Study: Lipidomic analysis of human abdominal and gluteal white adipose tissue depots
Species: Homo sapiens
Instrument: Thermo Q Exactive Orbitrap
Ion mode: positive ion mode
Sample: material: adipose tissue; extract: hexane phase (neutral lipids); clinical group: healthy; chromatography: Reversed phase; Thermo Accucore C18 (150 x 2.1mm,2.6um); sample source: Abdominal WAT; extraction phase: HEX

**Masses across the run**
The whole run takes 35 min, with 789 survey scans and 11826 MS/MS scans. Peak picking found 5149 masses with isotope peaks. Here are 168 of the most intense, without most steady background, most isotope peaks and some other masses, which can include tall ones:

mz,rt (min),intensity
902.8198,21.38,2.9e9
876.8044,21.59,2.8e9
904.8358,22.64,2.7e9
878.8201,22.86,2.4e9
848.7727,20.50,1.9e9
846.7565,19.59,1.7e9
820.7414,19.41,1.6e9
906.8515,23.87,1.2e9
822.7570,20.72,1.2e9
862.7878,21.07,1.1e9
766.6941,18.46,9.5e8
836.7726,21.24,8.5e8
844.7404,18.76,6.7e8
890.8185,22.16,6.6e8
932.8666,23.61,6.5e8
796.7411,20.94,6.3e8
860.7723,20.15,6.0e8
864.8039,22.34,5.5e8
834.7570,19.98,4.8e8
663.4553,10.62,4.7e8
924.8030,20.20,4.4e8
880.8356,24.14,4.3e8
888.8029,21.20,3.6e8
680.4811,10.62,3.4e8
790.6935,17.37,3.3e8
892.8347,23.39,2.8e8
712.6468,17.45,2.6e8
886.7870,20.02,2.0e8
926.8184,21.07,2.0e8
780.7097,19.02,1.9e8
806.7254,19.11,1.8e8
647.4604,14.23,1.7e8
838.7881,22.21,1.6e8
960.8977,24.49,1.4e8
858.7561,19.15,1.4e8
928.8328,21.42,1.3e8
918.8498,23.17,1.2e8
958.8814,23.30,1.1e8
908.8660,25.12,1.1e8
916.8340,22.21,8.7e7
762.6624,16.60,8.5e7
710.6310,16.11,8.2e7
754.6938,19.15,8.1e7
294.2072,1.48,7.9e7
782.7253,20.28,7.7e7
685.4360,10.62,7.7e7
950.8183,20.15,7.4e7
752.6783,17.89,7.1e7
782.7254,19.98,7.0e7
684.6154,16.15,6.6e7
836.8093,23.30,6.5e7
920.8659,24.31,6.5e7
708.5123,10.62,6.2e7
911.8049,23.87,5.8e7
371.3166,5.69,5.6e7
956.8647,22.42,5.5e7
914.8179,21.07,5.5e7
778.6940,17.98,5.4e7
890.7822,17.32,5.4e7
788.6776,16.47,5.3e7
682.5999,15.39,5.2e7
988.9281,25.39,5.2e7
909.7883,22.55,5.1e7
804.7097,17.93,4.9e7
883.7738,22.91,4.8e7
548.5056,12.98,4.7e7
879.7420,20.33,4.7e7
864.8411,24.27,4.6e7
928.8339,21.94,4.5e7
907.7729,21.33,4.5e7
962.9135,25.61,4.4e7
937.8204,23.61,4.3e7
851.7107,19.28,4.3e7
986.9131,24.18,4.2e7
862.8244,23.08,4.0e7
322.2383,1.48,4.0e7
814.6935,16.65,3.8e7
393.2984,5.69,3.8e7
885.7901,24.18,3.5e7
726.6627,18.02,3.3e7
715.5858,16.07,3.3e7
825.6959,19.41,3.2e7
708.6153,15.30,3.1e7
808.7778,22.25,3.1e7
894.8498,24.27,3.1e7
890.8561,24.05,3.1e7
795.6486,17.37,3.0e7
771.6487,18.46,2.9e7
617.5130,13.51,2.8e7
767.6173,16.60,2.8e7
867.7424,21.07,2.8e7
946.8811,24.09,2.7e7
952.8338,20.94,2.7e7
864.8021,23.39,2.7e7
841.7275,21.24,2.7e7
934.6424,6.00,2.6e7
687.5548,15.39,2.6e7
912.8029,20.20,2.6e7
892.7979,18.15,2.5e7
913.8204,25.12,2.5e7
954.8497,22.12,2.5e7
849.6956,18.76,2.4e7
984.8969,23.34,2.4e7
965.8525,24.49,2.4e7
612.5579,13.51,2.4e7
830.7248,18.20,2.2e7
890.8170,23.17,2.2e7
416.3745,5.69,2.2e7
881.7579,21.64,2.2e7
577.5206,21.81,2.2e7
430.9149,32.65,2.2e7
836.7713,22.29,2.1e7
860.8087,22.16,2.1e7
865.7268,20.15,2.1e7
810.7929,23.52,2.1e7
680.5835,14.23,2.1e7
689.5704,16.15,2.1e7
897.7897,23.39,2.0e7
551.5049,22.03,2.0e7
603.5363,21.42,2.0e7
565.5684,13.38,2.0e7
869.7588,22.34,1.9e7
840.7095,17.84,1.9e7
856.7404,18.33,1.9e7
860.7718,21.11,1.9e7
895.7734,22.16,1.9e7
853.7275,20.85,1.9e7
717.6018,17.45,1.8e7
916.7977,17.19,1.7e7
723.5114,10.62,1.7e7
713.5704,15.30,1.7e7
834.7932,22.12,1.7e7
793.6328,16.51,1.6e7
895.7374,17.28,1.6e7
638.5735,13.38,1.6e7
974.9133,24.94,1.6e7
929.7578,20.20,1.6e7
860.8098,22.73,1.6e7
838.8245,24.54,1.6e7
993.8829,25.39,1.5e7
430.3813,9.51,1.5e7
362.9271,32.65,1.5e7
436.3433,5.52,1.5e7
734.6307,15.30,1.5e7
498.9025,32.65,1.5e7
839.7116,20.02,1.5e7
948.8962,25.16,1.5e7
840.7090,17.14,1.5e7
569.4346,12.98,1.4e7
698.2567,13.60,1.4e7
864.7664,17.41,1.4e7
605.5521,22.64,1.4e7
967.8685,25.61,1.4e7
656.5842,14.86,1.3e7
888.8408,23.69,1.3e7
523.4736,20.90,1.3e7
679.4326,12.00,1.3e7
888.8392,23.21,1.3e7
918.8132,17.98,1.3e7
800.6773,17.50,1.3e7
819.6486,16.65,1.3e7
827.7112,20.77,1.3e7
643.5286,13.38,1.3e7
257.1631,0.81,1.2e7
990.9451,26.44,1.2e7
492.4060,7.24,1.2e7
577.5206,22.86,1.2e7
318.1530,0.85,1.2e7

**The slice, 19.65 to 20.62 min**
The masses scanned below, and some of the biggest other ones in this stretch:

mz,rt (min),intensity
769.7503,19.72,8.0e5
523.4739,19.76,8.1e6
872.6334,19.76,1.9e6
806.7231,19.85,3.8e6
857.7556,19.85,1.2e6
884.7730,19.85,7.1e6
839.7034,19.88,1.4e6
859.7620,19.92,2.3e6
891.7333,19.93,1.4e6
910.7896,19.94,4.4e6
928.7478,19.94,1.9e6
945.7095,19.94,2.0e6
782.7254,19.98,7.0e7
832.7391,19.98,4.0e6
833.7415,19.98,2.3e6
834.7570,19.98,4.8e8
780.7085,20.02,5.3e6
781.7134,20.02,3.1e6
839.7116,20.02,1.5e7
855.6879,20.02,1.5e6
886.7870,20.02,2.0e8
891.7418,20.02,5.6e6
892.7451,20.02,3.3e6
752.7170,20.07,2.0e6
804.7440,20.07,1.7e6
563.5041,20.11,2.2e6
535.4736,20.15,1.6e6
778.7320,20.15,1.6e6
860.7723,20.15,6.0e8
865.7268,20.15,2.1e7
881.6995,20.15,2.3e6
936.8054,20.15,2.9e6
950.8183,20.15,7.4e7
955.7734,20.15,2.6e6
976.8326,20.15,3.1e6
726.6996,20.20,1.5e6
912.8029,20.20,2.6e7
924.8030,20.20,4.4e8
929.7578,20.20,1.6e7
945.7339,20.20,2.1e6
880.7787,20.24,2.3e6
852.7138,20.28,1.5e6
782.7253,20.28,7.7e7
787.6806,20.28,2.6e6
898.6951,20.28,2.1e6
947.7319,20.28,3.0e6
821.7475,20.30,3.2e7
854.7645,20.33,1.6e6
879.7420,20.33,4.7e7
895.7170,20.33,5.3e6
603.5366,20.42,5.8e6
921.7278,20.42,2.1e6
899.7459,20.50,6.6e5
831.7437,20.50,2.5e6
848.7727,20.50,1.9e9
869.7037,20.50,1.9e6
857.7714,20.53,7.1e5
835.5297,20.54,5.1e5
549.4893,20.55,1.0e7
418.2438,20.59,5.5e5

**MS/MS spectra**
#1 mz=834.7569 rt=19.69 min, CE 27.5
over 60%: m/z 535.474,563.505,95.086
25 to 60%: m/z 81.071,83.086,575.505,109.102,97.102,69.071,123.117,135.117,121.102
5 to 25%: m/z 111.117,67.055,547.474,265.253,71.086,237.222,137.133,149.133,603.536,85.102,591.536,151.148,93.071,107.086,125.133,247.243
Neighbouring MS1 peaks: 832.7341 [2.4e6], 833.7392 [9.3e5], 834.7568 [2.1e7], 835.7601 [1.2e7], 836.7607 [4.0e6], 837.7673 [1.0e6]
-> Lipid: TG 49:2 (C52H96O6, [M+NH4]+).
Assigned peaks:
- 575.505 = C37H67O4+
- 563.505 = C36H67O4+
- 547.474 = C35H63O4+
- 535.474 = C34H63O4+
- 265.253 = C18H33O+
- 247.243 = C18H31+
- 237.222 = C16H29O+
- 151.148 = C11H19+
- 125.133 = C9H17+
- 111.117 = C8H15+
- 109.102 = C8H13+
- 107.086 = C8H11+
- 97.102 = C7H13+
- 95.086 = C7H11+
- 93.071 = C7H9+
- 85.102 = C6H13+
- 83.086 = C6H11+
- 81.071 = C6H9+
- 71.086 = C5H11+
- 69.071 = C5H9+
- 67.055 = C5H7+

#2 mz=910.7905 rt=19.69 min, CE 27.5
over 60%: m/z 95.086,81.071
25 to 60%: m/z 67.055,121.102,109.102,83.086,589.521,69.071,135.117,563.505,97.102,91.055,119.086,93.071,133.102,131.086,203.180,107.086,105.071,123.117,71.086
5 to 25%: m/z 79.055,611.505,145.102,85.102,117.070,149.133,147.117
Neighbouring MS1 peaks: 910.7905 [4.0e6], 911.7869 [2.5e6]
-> Lipid: TG 55:6 (C58H100O6, [M+NH4]+).
Assigned peaks:
- 611.505 = C40H67O4+
- 589.521 = C38H69O4+
- 563.505 = C36H67O4+
- 203.180 = C15H23+
- 147.117 = C11H15+
- 145.102 = C11H13+
- 133.102 = C10H13+
- 131.086 = C10H11+
- 119.086 = C9H11+
- 117.070 = C9H9+
- 109.102 = C8H13+
- 107.086 = C8H11+
- 105.071 = C8H9+
- 97.102 = C7H13+
- 95.086 = C7H11+
- 93.071 = C7H9+
- 91.055 = C7H7+
- 85.102 = C6H13+
- 83.086 = C6H11+
- 81.071 = C6H9+
- 79.055 = C6H7+
- 71.086 = C5H11+
- 69.071 = C5H9+
- 67.055 = C5H7+

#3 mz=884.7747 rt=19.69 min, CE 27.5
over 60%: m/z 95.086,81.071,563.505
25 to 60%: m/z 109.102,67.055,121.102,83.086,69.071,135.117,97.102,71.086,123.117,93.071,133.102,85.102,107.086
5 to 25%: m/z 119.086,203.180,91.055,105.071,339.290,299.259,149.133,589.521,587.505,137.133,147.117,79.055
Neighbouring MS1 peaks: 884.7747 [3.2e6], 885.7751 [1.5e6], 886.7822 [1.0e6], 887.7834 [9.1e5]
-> [M+NH4]+ of TG 53:5, C56H98O6 (rule-based lipid annotation).
Assigned peaks:
- 589.521 = C38H69O4+
- 587.505 = C38H67O4+
- 563.505 = C36H67O4+
- 339.290 = C21H39O3+
- 299.259 = C18H35O3+
- 203.180 = C15H23+
- 147.117 = C11H15+
- 133.102 = C10H13+
- 119.086 = C9H11+
- 109.102 = C8H13+
- 107.086 = C8H11+
- 105.071 = C8H9+
- 97.102 = C7H13+
- 95.086 = C7H11+
- 93.071 = C7H9+
- 91.055 = C7H7+
- 85.102 = C6H13+
- 83.086 = C6H11+
- 81.071 = C6H9+
- 79.055 = C6H7+
- 71.086 = C5H11+
- 69.071 = C5H9+
- 67.055 = C5H7+

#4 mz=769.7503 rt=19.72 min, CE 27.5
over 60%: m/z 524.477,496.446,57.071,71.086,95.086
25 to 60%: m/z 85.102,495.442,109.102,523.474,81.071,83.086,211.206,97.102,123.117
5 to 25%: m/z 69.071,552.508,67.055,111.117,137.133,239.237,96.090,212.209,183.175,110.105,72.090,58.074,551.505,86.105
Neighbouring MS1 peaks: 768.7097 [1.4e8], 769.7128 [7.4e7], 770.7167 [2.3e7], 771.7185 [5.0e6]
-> Low-mass fragments fit 111.117 C8H15+, 109.102 C8H13+, 97.102 C7H13+, 95.086 C7H11+, 85.102 C6H13+, 83.086 C6H11+, 81.071 C6H9+, 71.086 C5H11+, 69.071 C5H9+, 67.055 C5H7+. The spectrum may be mixed.

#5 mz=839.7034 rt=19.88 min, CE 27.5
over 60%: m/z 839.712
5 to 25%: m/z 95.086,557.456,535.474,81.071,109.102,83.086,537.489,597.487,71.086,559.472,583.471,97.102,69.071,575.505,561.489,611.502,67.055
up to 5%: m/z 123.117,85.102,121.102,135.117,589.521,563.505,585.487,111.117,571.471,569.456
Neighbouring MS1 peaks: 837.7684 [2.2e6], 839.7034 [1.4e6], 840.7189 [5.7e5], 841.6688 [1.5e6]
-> Low-mass fragments fit 111.117 C8H15+, 109.102 C8H13+, 97.102 C7H13+, 95.086 C7H11+, 85.102 C6H13+, 83.086 C6H11+, 81.071 C6H9+, 71.086 C5H11+, 69.071 C5H9+, 67.055 C5H7+.

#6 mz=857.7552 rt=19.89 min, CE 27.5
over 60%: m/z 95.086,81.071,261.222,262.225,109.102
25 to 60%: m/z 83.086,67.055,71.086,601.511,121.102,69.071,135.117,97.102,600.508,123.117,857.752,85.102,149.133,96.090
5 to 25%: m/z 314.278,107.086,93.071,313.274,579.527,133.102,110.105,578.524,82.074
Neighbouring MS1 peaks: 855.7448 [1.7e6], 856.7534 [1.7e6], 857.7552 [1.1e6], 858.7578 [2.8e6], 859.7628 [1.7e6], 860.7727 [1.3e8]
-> Low-mass fragments fit 133.102 C10H13+, 109.102 C8H13+, 107.086 C8H11+, 97.102 C7H13+, 95.086 C7H11+, 93.071 C7H9+, 85.102 C6H13+, 83.086 C6H11+, 81.071 C6H9+, 71.086 C5H11+, 69.071 C5H9+, 67.055 C5H7+.

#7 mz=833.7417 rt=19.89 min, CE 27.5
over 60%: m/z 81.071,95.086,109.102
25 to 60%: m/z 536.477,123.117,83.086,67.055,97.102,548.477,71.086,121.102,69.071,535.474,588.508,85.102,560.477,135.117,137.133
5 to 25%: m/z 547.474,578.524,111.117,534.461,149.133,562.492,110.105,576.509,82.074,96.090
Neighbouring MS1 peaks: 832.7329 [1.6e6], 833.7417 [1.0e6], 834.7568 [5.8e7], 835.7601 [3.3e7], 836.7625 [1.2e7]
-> Ion formula probably C52H98NO6+.

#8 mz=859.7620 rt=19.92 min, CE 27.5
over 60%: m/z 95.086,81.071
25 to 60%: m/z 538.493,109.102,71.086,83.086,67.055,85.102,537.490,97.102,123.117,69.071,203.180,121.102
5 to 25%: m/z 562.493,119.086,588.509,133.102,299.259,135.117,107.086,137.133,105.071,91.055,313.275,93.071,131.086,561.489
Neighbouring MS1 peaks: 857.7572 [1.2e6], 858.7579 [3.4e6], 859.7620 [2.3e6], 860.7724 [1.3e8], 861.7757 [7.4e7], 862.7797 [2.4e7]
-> Ion formula probably C54H100NO6+.

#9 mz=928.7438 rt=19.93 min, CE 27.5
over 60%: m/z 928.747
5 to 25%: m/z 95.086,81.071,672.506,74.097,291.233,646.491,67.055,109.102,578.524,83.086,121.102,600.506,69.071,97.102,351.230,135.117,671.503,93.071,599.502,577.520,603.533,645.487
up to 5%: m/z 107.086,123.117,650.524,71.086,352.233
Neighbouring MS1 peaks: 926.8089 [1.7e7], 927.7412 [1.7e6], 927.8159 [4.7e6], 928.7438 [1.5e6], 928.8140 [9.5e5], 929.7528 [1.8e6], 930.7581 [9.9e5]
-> Ion formula probably C59H100NaO6+.

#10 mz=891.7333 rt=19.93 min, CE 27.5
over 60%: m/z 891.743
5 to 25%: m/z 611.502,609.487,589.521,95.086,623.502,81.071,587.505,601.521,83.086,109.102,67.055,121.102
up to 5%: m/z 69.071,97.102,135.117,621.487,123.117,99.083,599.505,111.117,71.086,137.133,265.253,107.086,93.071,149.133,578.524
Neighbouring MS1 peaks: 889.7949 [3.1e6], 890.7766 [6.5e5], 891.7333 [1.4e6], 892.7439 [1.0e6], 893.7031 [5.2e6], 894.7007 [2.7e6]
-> Low-mass fragments fit 111.117 C8H15+, 109.102 C8H13+, 107.086 C8H11+, 97.102 C7H13+, 95.086 C7H11+, 93.071 C7H9+, 83.086 C6H11+, 81.071 C6H9+, 71.086 C5H11+, 69.071 C5H9+, 67.055 C5H7+.

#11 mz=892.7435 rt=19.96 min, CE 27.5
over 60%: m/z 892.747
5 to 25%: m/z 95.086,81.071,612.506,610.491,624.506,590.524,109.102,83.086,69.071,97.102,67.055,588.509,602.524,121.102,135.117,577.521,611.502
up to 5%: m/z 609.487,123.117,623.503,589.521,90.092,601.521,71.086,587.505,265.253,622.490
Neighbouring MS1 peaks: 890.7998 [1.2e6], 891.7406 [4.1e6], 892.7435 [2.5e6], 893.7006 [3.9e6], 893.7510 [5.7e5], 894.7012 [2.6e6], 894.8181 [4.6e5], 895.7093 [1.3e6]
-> Ion formula probably C56H100NaO6+.

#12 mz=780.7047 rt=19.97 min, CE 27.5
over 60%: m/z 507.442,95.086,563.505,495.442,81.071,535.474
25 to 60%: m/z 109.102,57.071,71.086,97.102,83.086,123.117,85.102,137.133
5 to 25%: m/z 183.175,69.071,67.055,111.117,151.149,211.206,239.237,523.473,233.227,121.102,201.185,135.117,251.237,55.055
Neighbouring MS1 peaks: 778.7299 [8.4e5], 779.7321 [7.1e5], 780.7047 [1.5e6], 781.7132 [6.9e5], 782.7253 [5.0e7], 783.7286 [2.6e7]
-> Low-mass fragments fit 151.149 C11H19+, 111.117 C8H15+, 109.102 C8H13+, 97.102 C7H13+, 95.086 C7H11+, 85.102 C6H13+, 83.086 C6H11+, 81.071 C6H9+, 71.086 C5H11+, 69.071 C5H9+, 67.055 C5H7+.

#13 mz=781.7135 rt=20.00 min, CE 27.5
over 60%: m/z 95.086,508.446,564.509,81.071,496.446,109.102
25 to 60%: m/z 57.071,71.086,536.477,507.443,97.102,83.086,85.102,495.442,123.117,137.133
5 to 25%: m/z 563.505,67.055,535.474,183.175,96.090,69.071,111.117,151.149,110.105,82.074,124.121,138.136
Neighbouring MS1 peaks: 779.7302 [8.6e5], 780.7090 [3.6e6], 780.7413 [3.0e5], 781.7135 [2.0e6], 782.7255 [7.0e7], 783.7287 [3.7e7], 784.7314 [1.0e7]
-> Ion formula probably C48H94NO6+.

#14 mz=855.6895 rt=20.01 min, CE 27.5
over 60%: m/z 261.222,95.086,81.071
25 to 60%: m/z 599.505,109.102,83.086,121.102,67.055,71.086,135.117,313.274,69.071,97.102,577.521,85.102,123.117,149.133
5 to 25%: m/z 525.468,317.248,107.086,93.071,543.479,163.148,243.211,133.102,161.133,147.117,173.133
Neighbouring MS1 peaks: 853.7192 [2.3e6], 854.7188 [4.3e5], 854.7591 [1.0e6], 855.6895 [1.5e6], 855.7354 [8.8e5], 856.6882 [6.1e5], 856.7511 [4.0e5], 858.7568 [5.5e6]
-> This mass peaks at the same time as that of scan 1, and together they fit one molecule, C52H96O6, as [M+NH4]+ there and [M+K]+ here. The ion is then C52H96KO6+.
Assigned peaks:
- 599.505 = C39H67O4+
- 577.521 = C37H69O4+
- 543.479 = C36H63O3+
- 525.468 = C36H61O2+
- 261.222 = C18H29O+
- 243.211 = C18H27+
- 173.133 = C13H17+
- 163.148 = C12H19+
- 161.133 = C12H17+
- 147.117 = C11H15+
- 133.102 = C10H13+
- 109.102 = C8H13+
- 107.086 = C8H11+
- 97.102 = C7H13+
- 95.086 = C7H11+
- 93.071 = C7H9+
- 85.102 = C6H13+
- 83.086 = C6H11+
- 81.071 = C6H9+
- 71.086 = C5H11+
- 69.071 = C5H9+
- 67.055 = C5H7+

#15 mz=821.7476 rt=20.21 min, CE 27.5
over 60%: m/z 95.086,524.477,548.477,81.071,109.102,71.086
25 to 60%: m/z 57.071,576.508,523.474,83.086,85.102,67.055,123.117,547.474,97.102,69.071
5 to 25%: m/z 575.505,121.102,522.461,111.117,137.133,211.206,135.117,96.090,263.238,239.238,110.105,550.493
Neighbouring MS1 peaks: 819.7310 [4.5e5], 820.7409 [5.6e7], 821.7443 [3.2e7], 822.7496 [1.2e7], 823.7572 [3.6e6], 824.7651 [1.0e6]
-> Ion formula probably C51H98NO6+.

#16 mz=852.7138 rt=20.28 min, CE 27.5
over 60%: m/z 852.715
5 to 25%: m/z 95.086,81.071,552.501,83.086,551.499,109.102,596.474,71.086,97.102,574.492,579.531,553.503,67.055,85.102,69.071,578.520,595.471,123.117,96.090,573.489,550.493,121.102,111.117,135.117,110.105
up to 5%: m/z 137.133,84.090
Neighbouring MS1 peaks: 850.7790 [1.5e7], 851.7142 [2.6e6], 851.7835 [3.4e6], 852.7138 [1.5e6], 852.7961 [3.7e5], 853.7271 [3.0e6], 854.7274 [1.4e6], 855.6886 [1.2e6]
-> Ion formula probably C53H96NaO6+.

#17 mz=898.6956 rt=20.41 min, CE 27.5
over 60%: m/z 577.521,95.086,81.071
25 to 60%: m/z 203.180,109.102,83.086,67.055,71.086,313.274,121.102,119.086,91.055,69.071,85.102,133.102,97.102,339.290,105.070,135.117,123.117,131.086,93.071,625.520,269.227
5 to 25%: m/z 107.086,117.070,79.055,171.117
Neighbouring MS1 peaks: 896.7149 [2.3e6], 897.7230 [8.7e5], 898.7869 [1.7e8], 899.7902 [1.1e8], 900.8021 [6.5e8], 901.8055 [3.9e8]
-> Low-mass fragments fit 133.102 C10H13+, 131.086 C10H11+, 119.086 C9H11+, 117.070 C9H9+, 109.102 C8H13+, 107.086 C8H11+, 105.070 C8H9+, 97.102 C7H13+, 95.086 C7H11+, 93.071 C7H9+, 91.055 C7H7+, 85.102 C6H13+, 83.086 C6H11+, 81.071 C6H9+, 79.055 C6H7+, 71.086 C5H11+, 69.071 C5H9+, 67.055 C5H7+. The spectrum may be mixed.

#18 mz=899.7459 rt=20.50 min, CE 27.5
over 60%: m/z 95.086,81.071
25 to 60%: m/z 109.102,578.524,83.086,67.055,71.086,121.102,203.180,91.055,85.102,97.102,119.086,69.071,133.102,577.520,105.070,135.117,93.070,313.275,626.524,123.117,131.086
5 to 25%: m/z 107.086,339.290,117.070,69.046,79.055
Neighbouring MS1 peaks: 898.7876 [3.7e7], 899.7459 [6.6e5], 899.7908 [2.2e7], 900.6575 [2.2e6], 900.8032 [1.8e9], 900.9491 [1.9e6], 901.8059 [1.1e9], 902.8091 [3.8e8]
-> Low-mass fragments fit 133.102 C10H13+, 131.086 C10H11+, 119.086 C9H11+, 117.070 C9H9+, 109.102 C8H13+, 107.086 C8H11+, 105.070 C8H9+, 97.102 C7H13+, 95.086 C7H11+, 93.070 C7H9+, 91.055 C7H7+, 85.102 C6H13+, 83.086 C6H11+, 81.071 C6H9+, 79.055 C6H7+, 71.086 C5H11+, 69.071 C5H9+, 69.046 C3H5N2+, 67.055 C5H7+. The spectrum may be mixed.

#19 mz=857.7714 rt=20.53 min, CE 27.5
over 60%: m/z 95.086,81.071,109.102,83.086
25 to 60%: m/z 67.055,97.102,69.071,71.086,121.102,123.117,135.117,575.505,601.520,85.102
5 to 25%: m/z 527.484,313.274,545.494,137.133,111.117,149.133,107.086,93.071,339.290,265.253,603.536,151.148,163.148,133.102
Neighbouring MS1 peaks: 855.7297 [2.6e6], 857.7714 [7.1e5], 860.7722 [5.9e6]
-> Low-mass fragments fit 151.148 C11H19+, 133.102 C10H13+, 111.117 C8H15+, 109.102 C8H13+, 107.086 C8H11+, 97.102 C7H13+, 95.086 C7H11+, 93.071 C7H9+, 85.102 C6H13+, 83.086 C6H11+, 81.071 C6H9+, 71.086 C5H11+, 69.071 C5H9+, 67.055 C5H7+.

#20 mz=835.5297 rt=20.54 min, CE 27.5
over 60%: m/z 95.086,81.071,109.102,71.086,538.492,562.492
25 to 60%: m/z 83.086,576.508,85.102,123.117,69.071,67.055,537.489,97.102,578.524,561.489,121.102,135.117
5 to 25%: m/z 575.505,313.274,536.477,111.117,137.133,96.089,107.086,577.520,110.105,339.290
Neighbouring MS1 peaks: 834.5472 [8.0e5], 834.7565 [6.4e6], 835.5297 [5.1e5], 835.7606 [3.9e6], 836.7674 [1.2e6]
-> Low-mass fragments fit 111.117 C8H15+, 109.102 C8H13+, 107.086 C8H11+, 97.102 C7H13+, 95.086 C7H11+, 85.102 C6H13+, 83.086 C6H11+, 81.071 C6H9+, 71.086 C5H11+, 69.071 C5H9+, 67.055 C5H7+. The spectrum may be mixed.

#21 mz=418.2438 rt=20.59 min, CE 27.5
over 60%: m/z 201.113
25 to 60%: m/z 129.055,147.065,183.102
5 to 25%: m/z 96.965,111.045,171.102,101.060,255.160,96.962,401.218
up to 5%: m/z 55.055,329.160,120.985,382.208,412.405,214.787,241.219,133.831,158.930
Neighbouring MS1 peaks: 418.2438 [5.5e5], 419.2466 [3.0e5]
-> Low-mass fragments fit 171.102 C9H15O3+, 129.055 C6H9O3+, 111.045 C6H7O2+, 101.060 C5H9O2+. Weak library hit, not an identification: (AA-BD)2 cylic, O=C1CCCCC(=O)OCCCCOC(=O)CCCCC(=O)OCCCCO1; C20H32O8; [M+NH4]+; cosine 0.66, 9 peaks.

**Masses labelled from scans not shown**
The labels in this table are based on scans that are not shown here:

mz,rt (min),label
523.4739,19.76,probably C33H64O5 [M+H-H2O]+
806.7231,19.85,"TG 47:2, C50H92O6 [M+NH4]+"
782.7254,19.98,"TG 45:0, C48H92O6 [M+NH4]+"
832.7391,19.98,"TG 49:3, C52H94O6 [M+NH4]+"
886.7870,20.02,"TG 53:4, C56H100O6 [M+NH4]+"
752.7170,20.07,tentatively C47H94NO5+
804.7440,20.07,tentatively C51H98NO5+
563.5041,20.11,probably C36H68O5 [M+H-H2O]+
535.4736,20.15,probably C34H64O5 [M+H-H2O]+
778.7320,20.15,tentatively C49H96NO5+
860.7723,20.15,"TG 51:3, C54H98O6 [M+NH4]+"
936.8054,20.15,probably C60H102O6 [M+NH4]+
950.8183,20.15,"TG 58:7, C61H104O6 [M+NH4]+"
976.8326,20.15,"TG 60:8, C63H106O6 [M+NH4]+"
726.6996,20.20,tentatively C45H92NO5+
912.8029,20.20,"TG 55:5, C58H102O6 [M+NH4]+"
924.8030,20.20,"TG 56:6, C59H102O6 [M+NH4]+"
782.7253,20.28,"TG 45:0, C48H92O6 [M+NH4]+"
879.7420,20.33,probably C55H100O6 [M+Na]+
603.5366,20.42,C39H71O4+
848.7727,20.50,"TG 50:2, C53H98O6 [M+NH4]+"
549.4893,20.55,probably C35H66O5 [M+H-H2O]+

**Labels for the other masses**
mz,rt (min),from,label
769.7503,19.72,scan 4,not assigned
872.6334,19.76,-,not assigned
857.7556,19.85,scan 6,not assigned
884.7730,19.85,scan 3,"TG 53:5, C56H98O6 [M+NH4]+"
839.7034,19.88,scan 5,not assigned
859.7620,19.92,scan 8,perhaps an isotope peak of C54H100NO6+
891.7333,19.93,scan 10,not assigned
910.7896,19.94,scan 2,"TG 55:6, C58H100O6 [M+NH4]+"
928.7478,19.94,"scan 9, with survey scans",probably an isotope peak of 927.7415
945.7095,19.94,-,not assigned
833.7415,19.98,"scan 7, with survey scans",probably an isotope peak of 832.7391
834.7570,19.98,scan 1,"TG 49:2, C52H96O6 [M+NH4]+"
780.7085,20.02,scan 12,not assigned
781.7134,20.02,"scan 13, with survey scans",probably an isotope peak of 780.7085
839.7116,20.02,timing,probably [M+Na]+ of the molecule that gives 834.7570 (TG 49:2)
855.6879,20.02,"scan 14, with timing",probably [M+K]+ of the molecule that gives 834.7570 (TG 49:2)
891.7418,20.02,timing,probably [M+Na]+ of the molecule that gives 886.7870 (TG 53:4)
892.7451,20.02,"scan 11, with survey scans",probably an isotope peak of 891.7418
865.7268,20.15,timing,probably [M+Na]+ of the molecule that gives 860.7723 (TG 51:3)
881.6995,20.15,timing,probably [M+K]+ of the molecule that gives 860.7723 (TG 51:3)
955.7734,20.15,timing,probably [M+Na]+ of the molecule that gives 950.8183 (TG 58:7)
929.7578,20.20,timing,probably [M+Na]+ of the molecule that gives 924.8030 (TG 56:6)
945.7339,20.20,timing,probably [M+K]+ of the molecule that gives 924.8030 (TG 56:6)
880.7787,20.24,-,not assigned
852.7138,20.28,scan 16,perhaps an isotope peak of C53H96NaO6+
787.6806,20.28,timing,probably [M+Na]+ of the molecule that gives 782.7253 (TG 45:0)
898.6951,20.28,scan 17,not assigned
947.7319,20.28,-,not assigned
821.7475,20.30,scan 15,perhaps an isotope peak of C51H98NO6+
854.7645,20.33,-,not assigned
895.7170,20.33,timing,probably [M+K]+ of the molecule that gives 879.7420 (C55H100O6)
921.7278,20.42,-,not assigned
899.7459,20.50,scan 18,not assigned
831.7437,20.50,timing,probably [M+H]+ of the molecule that gives 848.7727 (TG 50:2)
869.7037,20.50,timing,probably [M+K]+ of the molecule that gives 848.7727 (TG 50:2)
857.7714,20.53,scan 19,not assigned
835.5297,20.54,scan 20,not assigned
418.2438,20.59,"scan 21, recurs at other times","not assigned (perhaps background, or a peak's tail)"

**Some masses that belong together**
- At 19.98 min, 3 masses probably come from one molecule, TG 49:2 (C52H96O6): 834.7570 [M+NH4]+, 839.7116 [M+Na]+ and 855.6879 [M+K]+.
- At 20.02 min, 2 masses probably come from one molecule, TG 53:4 (C56H100O6): 886.7870 [M+NH4]+ and 891.7418 [M+Na]+.
- At 20.15 min, 3 masses probably come from one molecule, TG 51:3 (C54H98O6): 860.7723 [M+NH4]+, 865.7268 [M+Na]+ and 881.6995 [M+K]+.
- At 20.15 min, 2 masses probably come from one molecule, TG 58:7 (C61H104O6): 950.8183 [M+NH4]+ and 955.7734 [M+Na]+.
- At 20.20 min, 3 masses probably come from one molecule, TG 56:6 (C59H102O6): 924.8030 [M+NH4]+, 929.7578 [M+Na]+ and 945.7339 [M+K]+.
- At 20.28 min, 2 masses probably come from one molecule, TG 45:0 (C48H92O6): 782.7253 [M+NH4]+ and 787.6806 [M+Na]+.
- At 20.33 min, 2 masses probably come from one molecule, C55H100O6: 879.7420 [M+Na]+ and 895.7170 [M+K]+.
- At 20.50 min, 3 masses probably come from one molecule, TG 50:2 (C53H98O6): 848.7727 [M+NH4]+, 831.7437 [M+H]+ and 869.7037 [M+K]+.